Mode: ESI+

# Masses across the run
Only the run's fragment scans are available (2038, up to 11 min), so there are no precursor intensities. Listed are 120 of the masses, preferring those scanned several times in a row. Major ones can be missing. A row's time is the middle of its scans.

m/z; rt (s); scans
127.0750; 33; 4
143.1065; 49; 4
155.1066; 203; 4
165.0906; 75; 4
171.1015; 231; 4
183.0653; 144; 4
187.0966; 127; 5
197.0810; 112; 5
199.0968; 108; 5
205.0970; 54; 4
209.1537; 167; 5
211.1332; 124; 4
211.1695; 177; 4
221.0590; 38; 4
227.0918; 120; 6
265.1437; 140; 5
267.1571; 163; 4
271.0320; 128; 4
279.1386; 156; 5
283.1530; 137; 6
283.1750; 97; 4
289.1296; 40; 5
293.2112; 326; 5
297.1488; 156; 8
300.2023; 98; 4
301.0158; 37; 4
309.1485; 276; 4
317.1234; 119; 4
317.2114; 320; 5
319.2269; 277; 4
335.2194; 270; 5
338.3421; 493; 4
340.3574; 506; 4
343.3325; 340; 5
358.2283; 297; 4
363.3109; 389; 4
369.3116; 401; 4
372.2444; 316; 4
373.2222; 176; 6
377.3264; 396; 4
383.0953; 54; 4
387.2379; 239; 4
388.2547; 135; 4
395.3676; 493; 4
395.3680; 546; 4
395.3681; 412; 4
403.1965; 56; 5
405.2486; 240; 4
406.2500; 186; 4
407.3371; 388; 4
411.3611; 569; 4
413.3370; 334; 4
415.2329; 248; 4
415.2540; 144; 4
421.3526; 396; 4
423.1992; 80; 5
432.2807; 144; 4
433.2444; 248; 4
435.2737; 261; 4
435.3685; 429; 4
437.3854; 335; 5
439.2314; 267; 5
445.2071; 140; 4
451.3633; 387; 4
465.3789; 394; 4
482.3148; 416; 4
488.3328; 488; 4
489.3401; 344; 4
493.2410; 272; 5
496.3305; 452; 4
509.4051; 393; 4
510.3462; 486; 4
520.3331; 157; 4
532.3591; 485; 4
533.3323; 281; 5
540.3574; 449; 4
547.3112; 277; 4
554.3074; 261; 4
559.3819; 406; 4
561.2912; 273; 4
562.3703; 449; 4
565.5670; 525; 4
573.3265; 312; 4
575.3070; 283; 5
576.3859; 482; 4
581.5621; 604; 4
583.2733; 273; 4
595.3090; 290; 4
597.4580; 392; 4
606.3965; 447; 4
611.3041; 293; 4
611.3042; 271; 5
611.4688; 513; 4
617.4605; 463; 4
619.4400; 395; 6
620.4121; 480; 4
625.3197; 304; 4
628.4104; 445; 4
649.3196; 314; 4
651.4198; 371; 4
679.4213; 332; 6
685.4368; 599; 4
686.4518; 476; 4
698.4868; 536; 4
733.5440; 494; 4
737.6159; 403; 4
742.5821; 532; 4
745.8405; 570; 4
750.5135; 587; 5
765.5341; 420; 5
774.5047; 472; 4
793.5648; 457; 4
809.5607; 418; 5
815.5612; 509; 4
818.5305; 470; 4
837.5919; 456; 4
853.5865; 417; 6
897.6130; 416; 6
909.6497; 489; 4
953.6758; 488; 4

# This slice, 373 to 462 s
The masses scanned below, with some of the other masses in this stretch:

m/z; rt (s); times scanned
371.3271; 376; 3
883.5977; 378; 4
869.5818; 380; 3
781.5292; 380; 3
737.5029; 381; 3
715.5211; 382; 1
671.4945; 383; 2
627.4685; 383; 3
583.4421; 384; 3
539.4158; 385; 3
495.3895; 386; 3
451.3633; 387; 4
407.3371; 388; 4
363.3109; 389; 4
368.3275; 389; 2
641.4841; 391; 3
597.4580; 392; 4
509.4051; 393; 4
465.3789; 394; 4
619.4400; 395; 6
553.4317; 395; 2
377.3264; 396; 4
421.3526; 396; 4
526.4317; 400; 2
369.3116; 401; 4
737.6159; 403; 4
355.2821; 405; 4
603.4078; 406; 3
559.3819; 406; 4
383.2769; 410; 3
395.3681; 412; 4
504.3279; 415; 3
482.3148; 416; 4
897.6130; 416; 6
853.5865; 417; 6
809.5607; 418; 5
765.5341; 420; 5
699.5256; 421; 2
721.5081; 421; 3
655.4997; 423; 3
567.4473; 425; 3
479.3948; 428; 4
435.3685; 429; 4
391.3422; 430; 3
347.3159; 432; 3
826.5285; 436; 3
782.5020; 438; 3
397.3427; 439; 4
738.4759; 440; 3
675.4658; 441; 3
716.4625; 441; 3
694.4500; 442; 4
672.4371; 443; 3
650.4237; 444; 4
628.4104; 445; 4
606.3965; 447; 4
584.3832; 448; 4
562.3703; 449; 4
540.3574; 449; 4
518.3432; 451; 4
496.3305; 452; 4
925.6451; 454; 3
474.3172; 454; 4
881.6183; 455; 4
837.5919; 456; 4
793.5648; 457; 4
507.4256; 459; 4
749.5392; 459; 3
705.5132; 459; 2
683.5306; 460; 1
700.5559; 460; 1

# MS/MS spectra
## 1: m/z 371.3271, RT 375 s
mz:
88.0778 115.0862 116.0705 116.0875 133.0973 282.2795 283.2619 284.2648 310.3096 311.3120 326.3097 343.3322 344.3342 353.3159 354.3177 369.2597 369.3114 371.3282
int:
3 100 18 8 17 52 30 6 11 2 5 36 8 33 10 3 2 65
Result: The ion is C21H43N2O3+. Confidence 1.00.
Assigned peaks: m/z 115.0862 C5H11N2O+ | m/z 116.0705 C5H10NO2+ | m/z 133.0973 C5H13N2O2+ | m/z 282.2795 C18H36NO+ loss of C3H7NO2 | m/z 283.2619 C18H35O2+ loss of C3H8N2O | m/z 310.3096 C20H40NO+ loss of CH3NO2 | m/z 343.3322 C20H43N2O2+ loss of CO | m/z 353.3159 C21H41N2O2+ loss of H2O | m/z 371.3282 C21H43N2O3+ (precursor)

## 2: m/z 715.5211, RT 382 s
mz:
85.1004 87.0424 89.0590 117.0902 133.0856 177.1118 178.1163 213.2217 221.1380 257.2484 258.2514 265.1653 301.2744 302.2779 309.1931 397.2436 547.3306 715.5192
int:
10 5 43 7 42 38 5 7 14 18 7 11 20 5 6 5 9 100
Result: Likely formula C36H74O13 ([M+H]+, ion C36H75O13+). Confidence 0.96. Likely class: Organooxygen compounds.
Assigned peaks: m/z 85.1004 C6H13+ | m/z 89.0590 C4H9O2+ | m/z 117.0902 C6H13O2+ | m/z 133.0856 C6H13O3+ | m/z 177.1118 C8H17O4+ | m/z 213.2217 C14H29O+ | m/z 221.1380 C10H21O5+ | m/z 257.2484 C16H33O2+ | m/z 265.1653 C12H25O6+ | m/z 301.2744 C18H37O3+ | m/z 397.2436 C18H37O9+ | m/z 547.3306 C24H51O13+ | m/z 715.5192 C36H75O13+ (precursor)

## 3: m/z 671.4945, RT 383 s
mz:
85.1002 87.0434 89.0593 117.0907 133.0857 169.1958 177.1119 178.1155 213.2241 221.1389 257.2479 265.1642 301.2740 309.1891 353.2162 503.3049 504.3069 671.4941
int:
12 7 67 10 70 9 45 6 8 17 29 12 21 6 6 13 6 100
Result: Likely formula C34H70O12 ([M+H]+, ion C34H71O12+). Confidence 0.96. Likely class: Organooxygen compounds.
Structure candidates for C34H70O12 [M+H]+, most likely first: CCCCCCCCCCCCOCCOCCOCCOCCOCCOCCOCCOCCOCCOCCOCCO (45%) | none of these (55%)
Assigned peaks: m/z 85.1002 C6H13+ | m/z 87.0434 C4H7O2+ | m/z 89.0593 C4H9O2+ | m/z 117.0907 C6H13O2+ | m/z 133.0857 C6H13O3+ | m/z 169.1958 C12H25+ | m/z 177.1119 C8H17O4+ | m/z 221.1389 C10H21O5+ | m/z 257.2479 C16H33O2+ | m/z 265.1642 C12H25O6+ | m/z 301.2740 C18H37O3+ | m/z 353.2162 C16H33O8+ | m/z 503.3049 C22H47O12+ | m/z 671.4941 C34H71O12+ (precursor)

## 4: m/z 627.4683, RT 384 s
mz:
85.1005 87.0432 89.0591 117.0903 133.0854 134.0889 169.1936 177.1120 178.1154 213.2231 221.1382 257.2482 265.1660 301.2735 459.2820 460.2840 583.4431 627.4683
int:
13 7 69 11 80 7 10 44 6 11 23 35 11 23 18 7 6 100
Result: Likely formula C32H66O11 ([M+H]+, ion C32H67O11+). Confidence 0.98. Likely class: Organooxygen compounds.
Structure candidates for C32H66O11 [M+H]+, most likely first: CCCCCCCCCCCCOCCOCCOCCOCCOCCOCCOCCOCCOCCOCCO (46%) | none of these (54%)
Assigned peaks: m/z 85.1005 C6H13+ | m/z 87.0432 C4H7O2+ | m/z 89.0591 C4H9O2+ | m/z 117.0903 C6H13O2+ | m/z 133.0854 C6H13O3+ | m/z 177.1120 C8H17O4+ | m/z 221.1382 C10H21O5+ | m/z 257.2482 C16H33O2+ | m/z 301.2735 C18H37O3+ | m/z 459.2820 C20H43O11+ | m/z 583.4431 C30H63O10+ loss of C2H4O | m/z 627.4683 C32H67O11+ (precursor)

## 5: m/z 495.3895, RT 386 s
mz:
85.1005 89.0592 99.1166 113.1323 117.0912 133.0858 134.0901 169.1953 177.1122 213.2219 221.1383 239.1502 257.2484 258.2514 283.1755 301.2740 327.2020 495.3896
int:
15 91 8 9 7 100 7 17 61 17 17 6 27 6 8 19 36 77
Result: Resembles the [M+H]+ spectrum of Laureth-5 (CCCCCCCCCCCCOCCOCCOCCOCCOCCO, m/z 407.3367); the precursor differs by +C4H8O2. (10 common, 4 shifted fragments) Formula C26H54O8, [M+H]+. The link is tentative.
Assigned peaks: m/z 85.1005 C6H13+ | m/z 89.0592 C4H9O2+ | m/z 99.1166 C7H15+ | m/z 113.1323 C8H17+ | m/z 117.0912 C6H13O2+ | m/z 133.0858 C6H13O3+ | m/z 169.1953 C12H25+ | m/z 177.1122 C8H17O4+ | m/z 221.1383 C10H21O5+ | m/z 257.2484 C16H33O2+ | m/z 283.1755 C12H27O7+ | m/z 327.2020 C14H31O8+ | m/z 495.3896 C26H55O8+ (precursor)

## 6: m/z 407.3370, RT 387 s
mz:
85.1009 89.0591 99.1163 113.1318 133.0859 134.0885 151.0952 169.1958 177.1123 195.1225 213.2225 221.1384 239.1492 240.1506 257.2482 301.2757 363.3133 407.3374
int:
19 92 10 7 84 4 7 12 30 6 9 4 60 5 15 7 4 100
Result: [M+H]+, C22H46O6, CCCCCCCCCCCCOCCOCCOCCOCCOCCO, Laureth-5 [level 2] Chain isomers are possible. Class: Organooxygen compounds.
Assigned peaks: m/z 85.1009 C6H13+ | m/z 99.1163 C7H15+ | m/z 113.1318 C8H17+ | m/z 169.1958 C12H25+ | m/z 195.1225 C8H19O5+ | m/z 239.1492 C10H23O6+ | m/z 407.3374 C22H47O6+ (precursor)

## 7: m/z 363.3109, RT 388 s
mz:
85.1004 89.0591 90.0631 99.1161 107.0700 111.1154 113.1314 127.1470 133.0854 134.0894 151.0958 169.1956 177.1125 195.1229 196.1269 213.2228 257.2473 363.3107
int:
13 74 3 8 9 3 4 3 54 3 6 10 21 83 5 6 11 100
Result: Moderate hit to 3,6,9,12-Tetraoxatetracosan-1-ol, CCCCCCCCCCCCOCCOCCOCCOCCO; C20H42O5 as [M+H]+. The formula is firmer than the structure. The spectrum does not place double bonds or branches.
Assigned peaks: m/z 151.0958 C6H15O4+ | m/z 169.1956 C12H25+ | m/z 195.1229 C8H19O5+ | m/z 257.2473 C16H33O2+ | m/z 363.3107 C20H43O5+ (precursor)

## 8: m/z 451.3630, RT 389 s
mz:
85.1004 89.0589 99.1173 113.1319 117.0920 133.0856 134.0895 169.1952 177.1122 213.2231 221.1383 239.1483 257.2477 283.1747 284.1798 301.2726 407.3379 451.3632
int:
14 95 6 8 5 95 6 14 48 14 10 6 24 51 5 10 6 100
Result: Likely formula C24H50O7 ([M+H]+, ion C24H51O7+). Confidence 0.99. Likely class: Organooxygen compounds.
Structure candidates for C24H50O7 [M+H]+, most likely first: Hexaethylene glycol monododecyl ether, CCCCCCCCCCCCOCCOCCOCCOCCOCCOCCO (46%) | none of these (54%)
Assigned peaks: m/z 85.1004 C6H13+ | m/z 99.1173 C7H15+ | m/z 113.1319 C8H17+ | m/z 169.1952 C12H25+ | m/z 239.1483 C10H23O6+ | m/z 257.2477 C16H33O2+ | m/z 283.1747 C12H27O7+ | m/z 301.2726 C18H37O3+ | m/z 407.3379 C22H47O6+ loss of C2H4O | m/z 451.3632 C24H51O7+ (precursor)

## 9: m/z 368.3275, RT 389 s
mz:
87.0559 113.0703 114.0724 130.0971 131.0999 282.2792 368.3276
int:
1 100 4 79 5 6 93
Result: Likely formula C21H41N3O2 ([M+H]+, ion C21H42N3O2+). Confidence 0.94.
Structure candidates for C21H41N3O2 [M+H]+, most likely first: CCCCCCCCCCCCCCCC(=O)NCCN1CCNC1=O (in silico) (24%) | none of these (76%)
Assigned peaks: m/z 113.0703 C5H9N2O+ | m/z 130.0971 C5H12N3O+ | m/z 282.2792 C18H36NO+ loss of C3H6N2O | m/z 368.3276 C21H42N3O2+ (precursor)

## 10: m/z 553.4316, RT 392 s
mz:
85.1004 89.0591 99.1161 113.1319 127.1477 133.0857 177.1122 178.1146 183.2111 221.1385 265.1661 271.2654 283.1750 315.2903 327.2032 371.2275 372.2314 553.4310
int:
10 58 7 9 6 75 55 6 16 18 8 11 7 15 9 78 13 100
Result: Likely formula C29H60O9 ([M+H]+, ion C29H61O9+). Confidence 0.98.
Structure candidates for C29H60O9 [M+H]+, most likely first: CCCCCCCCCCCCCOCCOCCOCCOCCOCCOCCOCCOCCO (36%) | CC(C)CCCCCCCCCCOCCOCCOCCOCCOCCOCCOCCOCCO (5%) | none of these (59%)
Assigned peaks: m/z 85.1004 C6H13+ | m/z 89.0591 C4H9O2+ | m/z 99.1161 C7H15+ | m/z 113.1319 C8H17+ | m/z 127.1477 C9H19+ | m/z 133.0857 C6H13O3+ | m/z 177.1122 C8H17O4+ | m/z 183.2111 C13H27+ | m/z 221.1385 C10H21O5+ | m/z 283.1750 C12H27O7+ | m/z 315.2903 C19H39O3+ | m/z 371.2275 C16H35O9+ | m/z 553.4310 C29H61O9+ (precursor)

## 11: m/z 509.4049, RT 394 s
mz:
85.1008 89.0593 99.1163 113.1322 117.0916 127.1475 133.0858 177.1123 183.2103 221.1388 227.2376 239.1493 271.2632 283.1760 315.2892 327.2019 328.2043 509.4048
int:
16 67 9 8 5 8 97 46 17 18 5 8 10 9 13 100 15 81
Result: Likely formula C27H56O8 ([M+H]+, ion C27H57O8+). Confidence 0.90.
Structure candidates for C27H56O8 [M+H]+, most likely first: CCCCCCCCCCCCCOCCOCCOCCOCCOCCOCCOCCO (27%) | CC(C)CCCCCCCCCCOCCOCCOCCOCCOCCOCCOCCO (11%) | none of these (62%)
Assigned peaks: m/z 85.1008 C6H13+ | m/z 99.1163 C7H15+ | m/z 113.1322 C8H17+ | m/z 117.0916 C6H13O2+ | m/z 127.1475 C9H19+ | m/z 183.2103 C13H27+ | m/z 227.2376 C15H31O+ | m/z 239.1493 C10H23O6+ | m/z 271.2632 C17H35O2+ | m/z 283.1760 C12H27O7+ | m/z 315.2892 C19H39O3+ | m/z 327.2019 C14H31O8+ | m/z 509.4048 C27H57O8+ (precursor)

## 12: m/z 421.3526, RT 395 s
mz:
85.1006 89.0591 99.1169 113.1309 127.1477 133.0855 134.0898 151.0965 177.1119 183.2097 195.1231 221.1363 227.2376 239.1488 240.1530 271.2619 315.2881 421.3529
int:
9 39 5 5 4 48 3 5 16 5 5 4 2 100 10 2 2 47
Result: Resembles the [M+H]+ spectrum of Laureth-5 (CCCCCCCCCCCCOCCOCCOCCOCCOCCO, m/z 407.3367); the precursor differs by +CH2. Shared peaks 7, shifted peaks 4. That gives C23H48O6 ([M+H]+). Likely change: one more CH2 (methylated form or homolog). Treat the relationship as a lead only.
Assigned peaks: m/z 85.1006 C6H13+ | m/z 99.1169 C7H15+ | m/z 127.1477 C9H19+ | m/z 151.0965 C6H15O4+ | m/z 183.2097 C13H27+ | m/z 195.1231 C8H19O5+ | m/z 239.1488 C10H23O6+ | m/z 421.3529 C23H49O6+ (precursor)

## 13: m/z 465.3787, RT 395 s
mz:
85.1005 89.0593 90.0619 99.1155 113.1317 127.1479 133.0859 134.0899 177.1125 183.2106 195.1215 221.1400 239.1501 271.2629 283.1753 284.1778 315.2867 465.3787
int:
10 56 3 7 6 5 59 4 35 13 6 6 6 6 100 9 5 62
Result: Likely formula C25H52O7 ([M+H]+, ion C25H53O7+). Confidence 0.99.
Structure candidates for C25H52O7 [M+H]+, most likely first: CCCCCCCCCCCCCOCCOCCOCCOCCOCCOCCO (34%) | CC(C)CCCCCCCCCCOCCOCCOCCOCCOCCOCCO (13%) | none of these (53%)
Assigned peaks: m/z 85.1005 C6H13+ | m/z 113.1317 C8H17+ | m/z 127.1479 C9H19+ | m/z 183.2106 C13H27+ | m/z 271.2629 C17H35O2+ | m/z 283.1753 C12H27O7+ | m/z 465.3787 C25H53O7+ (precursor)

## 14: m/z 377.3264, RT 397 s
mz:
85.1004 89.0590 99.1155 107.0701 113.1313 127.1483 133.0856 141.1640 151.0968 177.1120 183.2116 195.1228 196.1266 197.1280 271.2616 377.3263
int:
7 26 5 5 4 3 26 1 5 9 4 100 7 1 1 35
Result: Likely formula C21H44O5 ([M+H]+, ion C21H45O5+). Confidence 0.98. Likely class: Organooxygen compounds.
Structure candidates for C21H44O5 [M+H]+, most likely first: 2-[2-[2-(2-tridecoxyethoxy)ethoxy]ethoxy]ethanol, CCCCCCCCCCCCCOCCOCCOCCOCCO (43%) | 2-[2-[2-[2-(11-methyldodecoxy)ethoxy]ethoxy]ethoxy]ethanol, CC(C)CCCCCCCCCCOCCOCCOCCOCCO (5%) | none of these (52%)
Assigned peaks: m/z 85.1004 C6H13+ | m/z 107.0701 C4H11O3+ | m/z 151.0968 C6H15O4+ | m/z 183.2116 C13H27+ | m/z 195.1228 C8H19O5+ | m/z 377.3263 C21H45O5+ (precursor)

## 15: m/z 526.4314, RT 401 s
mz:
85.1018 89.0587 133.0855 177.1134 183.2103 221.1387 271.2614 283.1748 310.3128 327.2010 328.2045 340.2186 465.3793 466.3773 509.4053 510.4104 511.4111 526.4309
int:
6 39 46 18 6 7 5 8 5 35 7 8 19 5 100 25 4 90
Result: Likely formula C27H56O8 ([M+NH4]+, ion C27H60NO8+). Confidence 0.90. Likely class: Organooxygen compounds.
Structure candidates for C27H56O8 [M+NH4]+, most likely first: CCCCCCCCCCCCCOCCOCCOCCOCCOCCOCCOCCO (23%) | CC(C)CCCCCCCCCCOCCOCCOCCOCCOCCOCCOCCO (16%) | none of these (61%)
Assigned peaks: m/z 85.1018 C6H13+ | m/z 183.2103 C13H27+ | m/z 283.1748 C12H27O7+ | m/z 327.2010 C14H31O8+ | m/z 465.3793 C25H53O7+ loss of C2H7NO | m/z 509.4053 C27H57O8+ loss of NH3 | m/z 526.4309 C27H60NO8+ (precursor)

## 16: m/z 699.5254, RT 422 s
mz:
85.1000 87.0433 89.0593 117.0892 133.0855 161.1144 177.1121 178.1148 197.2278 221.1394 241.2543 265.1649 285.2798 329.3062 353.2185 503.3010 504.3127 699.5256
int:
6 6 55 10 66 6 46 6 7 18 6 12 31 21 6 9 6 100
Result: Likely formula C36H74O12 ([M+H]+, ion C36H75O12+). Confidence 0.96.
Structure candidates for C36H74O12 [M+H]+, most likely first: CCCCCCCCCCCCCCOCCOCCOCCOCCOCCOCCOCCOCCOCCOCCOCCO (47%) | none of these (53%)
Assigned peaks: m/z 87.0433 C4H7O2+ | m/z 89.0593 C4H9O2+ | m/z 133.0855 C6H13O3+ | m/z 177.1121 C8H17O4+ | m/z 265.1649 C12H25O6+ | m/z 285.2798 C18H37O2+ | m/z 329.3062 C20H41O3+ | m/z 353.2185 C16H33O8+ | m/z 699.5256 C36H75O12+ (precursor)

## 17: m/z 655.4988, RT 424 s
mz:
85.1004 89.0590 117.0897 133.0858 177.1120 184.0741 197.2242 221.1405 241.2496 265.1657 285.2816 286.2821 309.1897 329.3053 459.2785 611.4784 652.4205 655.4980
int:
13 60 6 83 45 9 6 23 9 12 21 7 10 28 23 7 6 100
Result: Likely formula C34H70O11 ([M+H]+, ion C34H71O11+). Confidence 0.97. Likely class: Organooxygen compounds.
Structure candidates for C34H70O11 [M+H]+, most likely first: CCCCCCCCCCCCCCOCCOCCOCCOCCOCCOCCOCCOCCOCCOCCO (47%) | none of these (53%)
Assigned peaks: m/z 85.1004 C6H13+ | m/z 89.0590 C4H9O2+ | m/z 133.0858 C6H13O3+ | m/z 177.1120 C8H17O4+ | m/z 265.1657 C12H25O6+ | m/z 309.1897 C14H29O7+ | m/z 329.3053 C20H41O3+ | m/z 459.2785 C20H43O11+ | m/z 655.4980 C34H71O11+ (precursor)

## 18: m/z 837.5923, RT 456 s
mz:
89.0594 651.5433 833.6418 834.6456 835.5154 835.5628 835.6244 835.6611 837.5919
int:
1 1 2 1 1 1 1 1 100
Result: Tentative composition C42H86NaO14+. This ion alone may not settle the call.

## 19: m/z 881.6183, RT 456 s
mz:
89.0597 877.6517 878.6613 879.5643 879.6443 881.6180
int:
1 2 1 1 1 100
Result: Tentative composition C44H90NaO15+. This ion alone may not settle the call.

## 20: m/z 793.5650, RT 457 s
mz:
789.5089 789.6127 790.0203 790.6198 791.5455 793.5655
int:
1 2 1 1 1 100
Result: Tentative composition C40H82NaO13+. This ion alone may not settle the call.

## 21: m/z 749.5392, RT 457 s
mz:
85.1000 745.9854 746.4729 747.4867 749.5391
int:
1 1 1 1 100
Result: Tentative composition C38H78NaO12+. This ion alone may not settle the call.

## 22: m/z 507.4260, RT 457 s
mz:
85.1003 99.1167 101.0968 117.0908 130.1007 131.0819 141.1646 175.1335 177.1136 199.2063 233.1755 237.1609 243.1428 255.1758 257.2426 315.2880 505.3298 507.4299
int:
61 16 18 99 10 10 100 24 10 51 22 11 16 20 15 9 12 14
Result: Likely formula C28H58O7 ([M+H]+, ion C28H59O7+). Confidence 0.80. Likely class: Organooxygen compounds.
Structure candidates for C28H58O7 [M+H]+, most likely first: CCCCCCCCCCOCC(C)OCC(C)OCC(C)OCC(C)OCC(C)OCC(C)O (in silico) (13%) | none of these (87%)
Assigned peaks: m/z 85.1003 C6H13+ | m/z 99.1167 C7H15+ | m/z 101.0968 C6H13O+ | m/z 117.0908 C6H13O2+ | m/z 141.1646 C10H21+ | m/z 175.1335 C9H19O3+ | m/z 199.2063 C13H27O+ | m/z 233.1755 C12H25O4+ | m/z 315.2880 C19H39O3+ | m/z 507.4299 C28H59O7+ (precursor)

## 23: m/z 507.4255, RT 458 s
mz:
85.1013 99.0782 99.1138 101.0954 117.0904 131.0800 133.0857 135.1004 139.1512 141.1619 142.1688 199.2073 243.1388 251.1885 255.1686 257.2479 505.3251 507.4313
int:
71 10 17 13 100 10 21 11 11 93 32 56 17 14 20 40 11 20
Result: Tentative composition C28H59O7+.

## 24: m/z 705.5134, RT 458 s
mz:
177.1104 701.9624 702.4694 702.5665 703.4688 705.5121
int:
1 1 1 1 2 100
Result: Tentative composition C36H74NaO11+. This ion alone may not settle the call.

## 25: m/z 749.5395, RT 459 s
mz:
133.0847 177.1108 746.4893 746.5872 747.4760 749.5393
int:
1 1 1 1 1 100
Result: Tentative composition C38H78NaO12+. This ion alone may not settle the call.

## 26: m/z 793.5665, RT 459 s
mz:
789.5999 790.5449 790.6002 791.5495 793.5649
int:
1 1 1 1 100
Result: Tentative composition C40H82NaO13+. This ion alone may not settle the call.

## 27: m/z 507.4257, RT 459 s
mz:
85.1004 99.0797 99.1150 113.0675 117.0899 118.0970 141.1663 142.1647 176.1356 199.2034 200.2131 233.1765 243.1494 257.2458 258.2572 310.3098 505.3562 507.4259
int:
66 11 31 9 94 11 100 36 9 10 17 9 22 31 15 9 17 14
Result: Tentative composition C28H59O7+. This scan alone may not settle the call.

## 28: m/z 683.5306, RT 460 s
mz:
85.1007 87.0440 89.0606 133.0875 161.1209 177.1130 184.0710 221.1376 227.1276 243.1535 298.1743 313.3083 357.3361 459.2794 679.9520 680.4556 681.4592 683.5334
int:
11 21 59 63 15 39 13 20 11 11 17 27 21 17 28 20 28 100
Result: Tentative composition C36H75O11+. This scan alone may not settle the call.

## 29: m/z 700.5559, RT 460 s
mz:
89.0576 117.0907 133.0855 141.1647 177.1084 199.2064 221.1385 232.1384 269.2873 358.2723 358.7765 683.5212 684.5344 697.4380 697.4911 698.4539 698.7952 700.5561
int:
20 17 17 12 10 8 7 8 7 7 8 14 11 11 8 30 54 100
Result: Tentative composition C36H78NO11+. This scan alone may not settle the call.

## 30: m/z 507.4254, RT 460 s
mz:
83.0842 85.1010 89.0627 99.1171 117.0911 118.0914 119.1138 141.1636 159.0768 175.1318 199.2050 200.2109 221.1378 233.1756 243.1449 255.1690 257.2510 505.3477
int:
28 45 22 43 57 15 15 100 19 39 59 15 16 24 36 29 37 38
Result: Tentative composition C28H59O7+.

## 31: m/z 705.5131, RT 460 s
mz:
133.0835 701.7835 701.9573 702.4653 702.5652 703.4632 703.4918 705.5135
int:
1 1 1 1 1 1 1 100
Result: Tentative composition C36H74NaO11+. This ion alone may not settle the call.

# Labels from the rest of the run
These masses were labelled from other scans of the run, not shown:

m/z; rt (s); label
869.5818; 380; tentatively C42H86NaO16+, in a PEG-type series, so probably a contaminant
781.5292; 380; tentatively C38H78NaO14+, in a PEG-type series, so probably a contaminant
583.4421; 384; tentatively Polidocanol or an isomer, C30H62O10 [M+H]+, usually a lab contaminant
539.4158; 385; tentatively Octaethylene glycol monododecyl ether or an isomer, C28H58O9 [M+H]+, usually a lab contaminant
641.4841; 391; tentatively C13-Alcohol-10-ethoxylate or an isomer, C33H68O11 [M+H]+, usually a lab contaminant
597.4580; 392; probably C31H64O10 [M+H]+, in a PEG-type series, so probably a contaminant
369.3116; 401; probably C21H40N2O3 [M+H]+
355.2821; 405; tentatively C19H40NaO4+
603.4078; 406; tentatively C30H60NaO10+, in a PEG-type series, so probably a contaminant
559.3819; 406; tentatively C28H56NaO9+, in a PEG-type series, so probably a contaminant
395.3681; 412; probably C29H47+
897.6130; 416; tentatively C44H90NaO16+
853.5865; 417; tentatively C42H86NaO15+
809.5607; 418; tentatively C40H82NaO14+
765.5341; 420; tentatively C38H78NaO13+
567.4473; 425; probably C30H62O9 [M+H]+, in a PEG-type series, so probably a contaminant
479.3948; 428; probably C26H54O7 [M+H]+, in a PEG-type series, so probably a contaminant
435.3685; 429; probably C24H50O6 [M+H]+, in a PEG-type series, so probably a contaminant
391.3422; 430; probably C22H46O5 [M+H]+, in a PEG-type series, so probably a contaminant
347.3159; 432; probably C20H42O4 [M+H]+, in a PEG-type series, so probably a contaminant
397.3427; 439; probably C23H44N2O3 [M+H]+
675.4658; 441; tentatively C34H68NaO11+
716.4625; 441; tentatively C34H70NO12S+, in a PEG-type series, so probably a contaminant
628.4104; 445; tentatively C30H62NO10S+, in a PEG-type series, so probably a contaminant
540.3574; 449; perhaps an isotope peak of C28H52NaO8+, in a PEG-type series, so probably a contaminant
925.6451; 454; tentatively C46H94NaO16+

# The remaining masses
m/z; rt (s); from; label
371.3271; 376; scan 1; C21H43N2O3+
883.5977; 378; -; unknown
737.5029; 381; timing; probably [M+Na]+ of the molecule that gives 715.5211 (C36H74O13), in a PEG-type series, so probably a contaminant
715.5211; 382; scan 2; probably C36H74O13 [M+H]+, in a PEG-type series, so probably a contaminant
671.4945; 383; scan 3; probably C34H70O12 [M+H]+, in a PEG-type series, so probably a contaminant
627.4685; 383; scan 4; probably C32H66O11 [M+H]+, in a PEG-type series, so probably a contaminant
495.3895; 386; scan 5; probably C26H54O8 [M+H]+, in a PEG-type series, so probably a contaminant
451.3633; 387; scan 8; probably C24H50O7 [M+H]+, in a PEG-type series, so probably a contaminant
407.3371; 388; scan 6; putatively Laureth-5 or an isomer, C22H46O6 [M+H]+, usually a lab contaminant
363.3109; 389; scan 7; tentatively 3,6,9,12-Tetraoxatetracosan-1-ol or an isomer, C20H42O5 [M+H]+, usually a lab contaminant
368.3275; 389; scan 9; probably C21H41N3O2 [M+H]+
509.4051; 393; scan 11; probably C27H56O8 [M+H]+, in a PEG-type series, so probably a contaminant
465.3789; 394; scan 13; probably C25H52O7 [M+H]+, in a PEG-type series, so probably a contaminant
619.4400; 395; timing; probably [M+Na]+ of the molecule that gives 597.4580 (C31H64O10), in a PEG-type series, so probably a contaminant
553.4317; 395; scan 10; probably C29H60O9 [M+H]+, in a PEG-type series, so probably a contaminant
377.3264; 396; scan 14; probably C21H44O5 [M+H]+, in a PEG-type series, so probably a contaminant
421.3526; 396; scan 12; probably C23H48O6 [M+H]+, in a PEG-type series, so probably a contaminant
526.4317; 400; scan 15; probably C27H56O8 [M+NH4]+
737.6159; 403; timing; probably [2M+H]+ of the molecule that gives 369.3116 (C21H40N2O3)
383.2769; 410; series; probably a PEG-type polymer or detergent, in a series 44.026 Da apart in neutral mass
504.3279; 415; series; probably a PEG-type polymer or detergent, in a series 44.026 Da apart in neutral mass
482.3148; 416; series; probably a PEG-type polymer or detergent, in a series 44.026 Da apart in neutral mass
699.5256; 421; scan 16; probably C36H74O12 [M+H]+, in a PEG-type series, so probably a contaminant
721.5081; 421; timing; probably [M+Na]+ of the molecule that gives 699.5256 (C36H74O12), in a PEG-type series, so probably a contaminant
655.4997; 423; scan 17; probably C34H70O11 [M+H]+, in a PEG-type series, so probably a contaminant
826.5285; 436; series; probably a PEG-type polymer or detergent, in a series 44.026 Da apart in neutral mass
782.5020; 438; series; probably a PEG-type polymer or detergent, in a series 44.026 Da apart in neutral mass
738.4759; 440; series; probably a PEG-type polymer or detergent, in a series 44.026 Da apart in neutral mass
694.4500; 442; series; probably a PEG-type polymer or detergent, in a series 44.026 Da apart in neutral mass
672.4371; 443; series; probably a PEG-type polymer or detergent, in a series 44.026 Da apart in neutral mass
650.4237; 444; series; probably a PEG-type polymer or detergent, in a series 44.026 Da apart in neutral mass
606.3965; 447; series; probably a PEG-type polymer or detergent, in a series 44.026 Da apart in neutral mass
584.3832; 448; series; probably a PEG-type polymer or detergent, in a series 44.026 Da apart in neutral mass
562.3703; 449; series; probably a PEG-type polymer or detergent, in a series 44.026 Da apart in neutral mass
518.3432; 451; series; probably a PEG-type polymer or detergent, in a series 44.026 Da apart in neutral mass
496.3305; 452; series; probably a PEG-type polymer or detergent, in a series 44.026 Da apart in neutral mass
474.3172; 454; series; probably a PEG-type polymer or detergent, in a series 44.026 Da apart in neutral mass
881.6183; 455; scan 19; tentatively C44H90NaO15+
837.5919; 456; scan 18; tentatively C42H86NaO14+
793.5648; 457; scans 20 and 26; tentatively C40H82NaO13+
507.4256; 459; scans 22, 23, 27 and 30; probably C28H58O7 [M+H]+
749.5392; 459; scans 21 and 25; tentatively C38H78NaO12+
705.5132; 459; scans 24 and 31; tentatively C36H74NaO11+
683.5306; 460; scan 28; tentatively C36H75O11+
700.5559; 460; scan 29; tentatively C36H78NO11+

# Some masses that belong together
- At 382 s, 2 masses probably come from one molecule, C36H74O13, in a PEG-type series, so probably a contaminant: 715.5211 [M+H]+ and 737.5029 [M+Na]+.
- At 392 s, 2 masses probably come from one molecule, C31H64O10, in a PEG-type series, so probably a contaminant: 597.4580 [M+H]+ and 619.4400 [M+Na]+.
- At 401 s, 2 masses probably come from one molecule, C21H40N2O3: 369.3116 [M+H]+ and 737.6159 [2M+H]+.
- At 421 s, 2 masses probably come from one molecule, C36H74O12, in a PEG-type series, so probably a contaminant: 699.5256 [M+H]+ and 721.5081 [M+Na]+.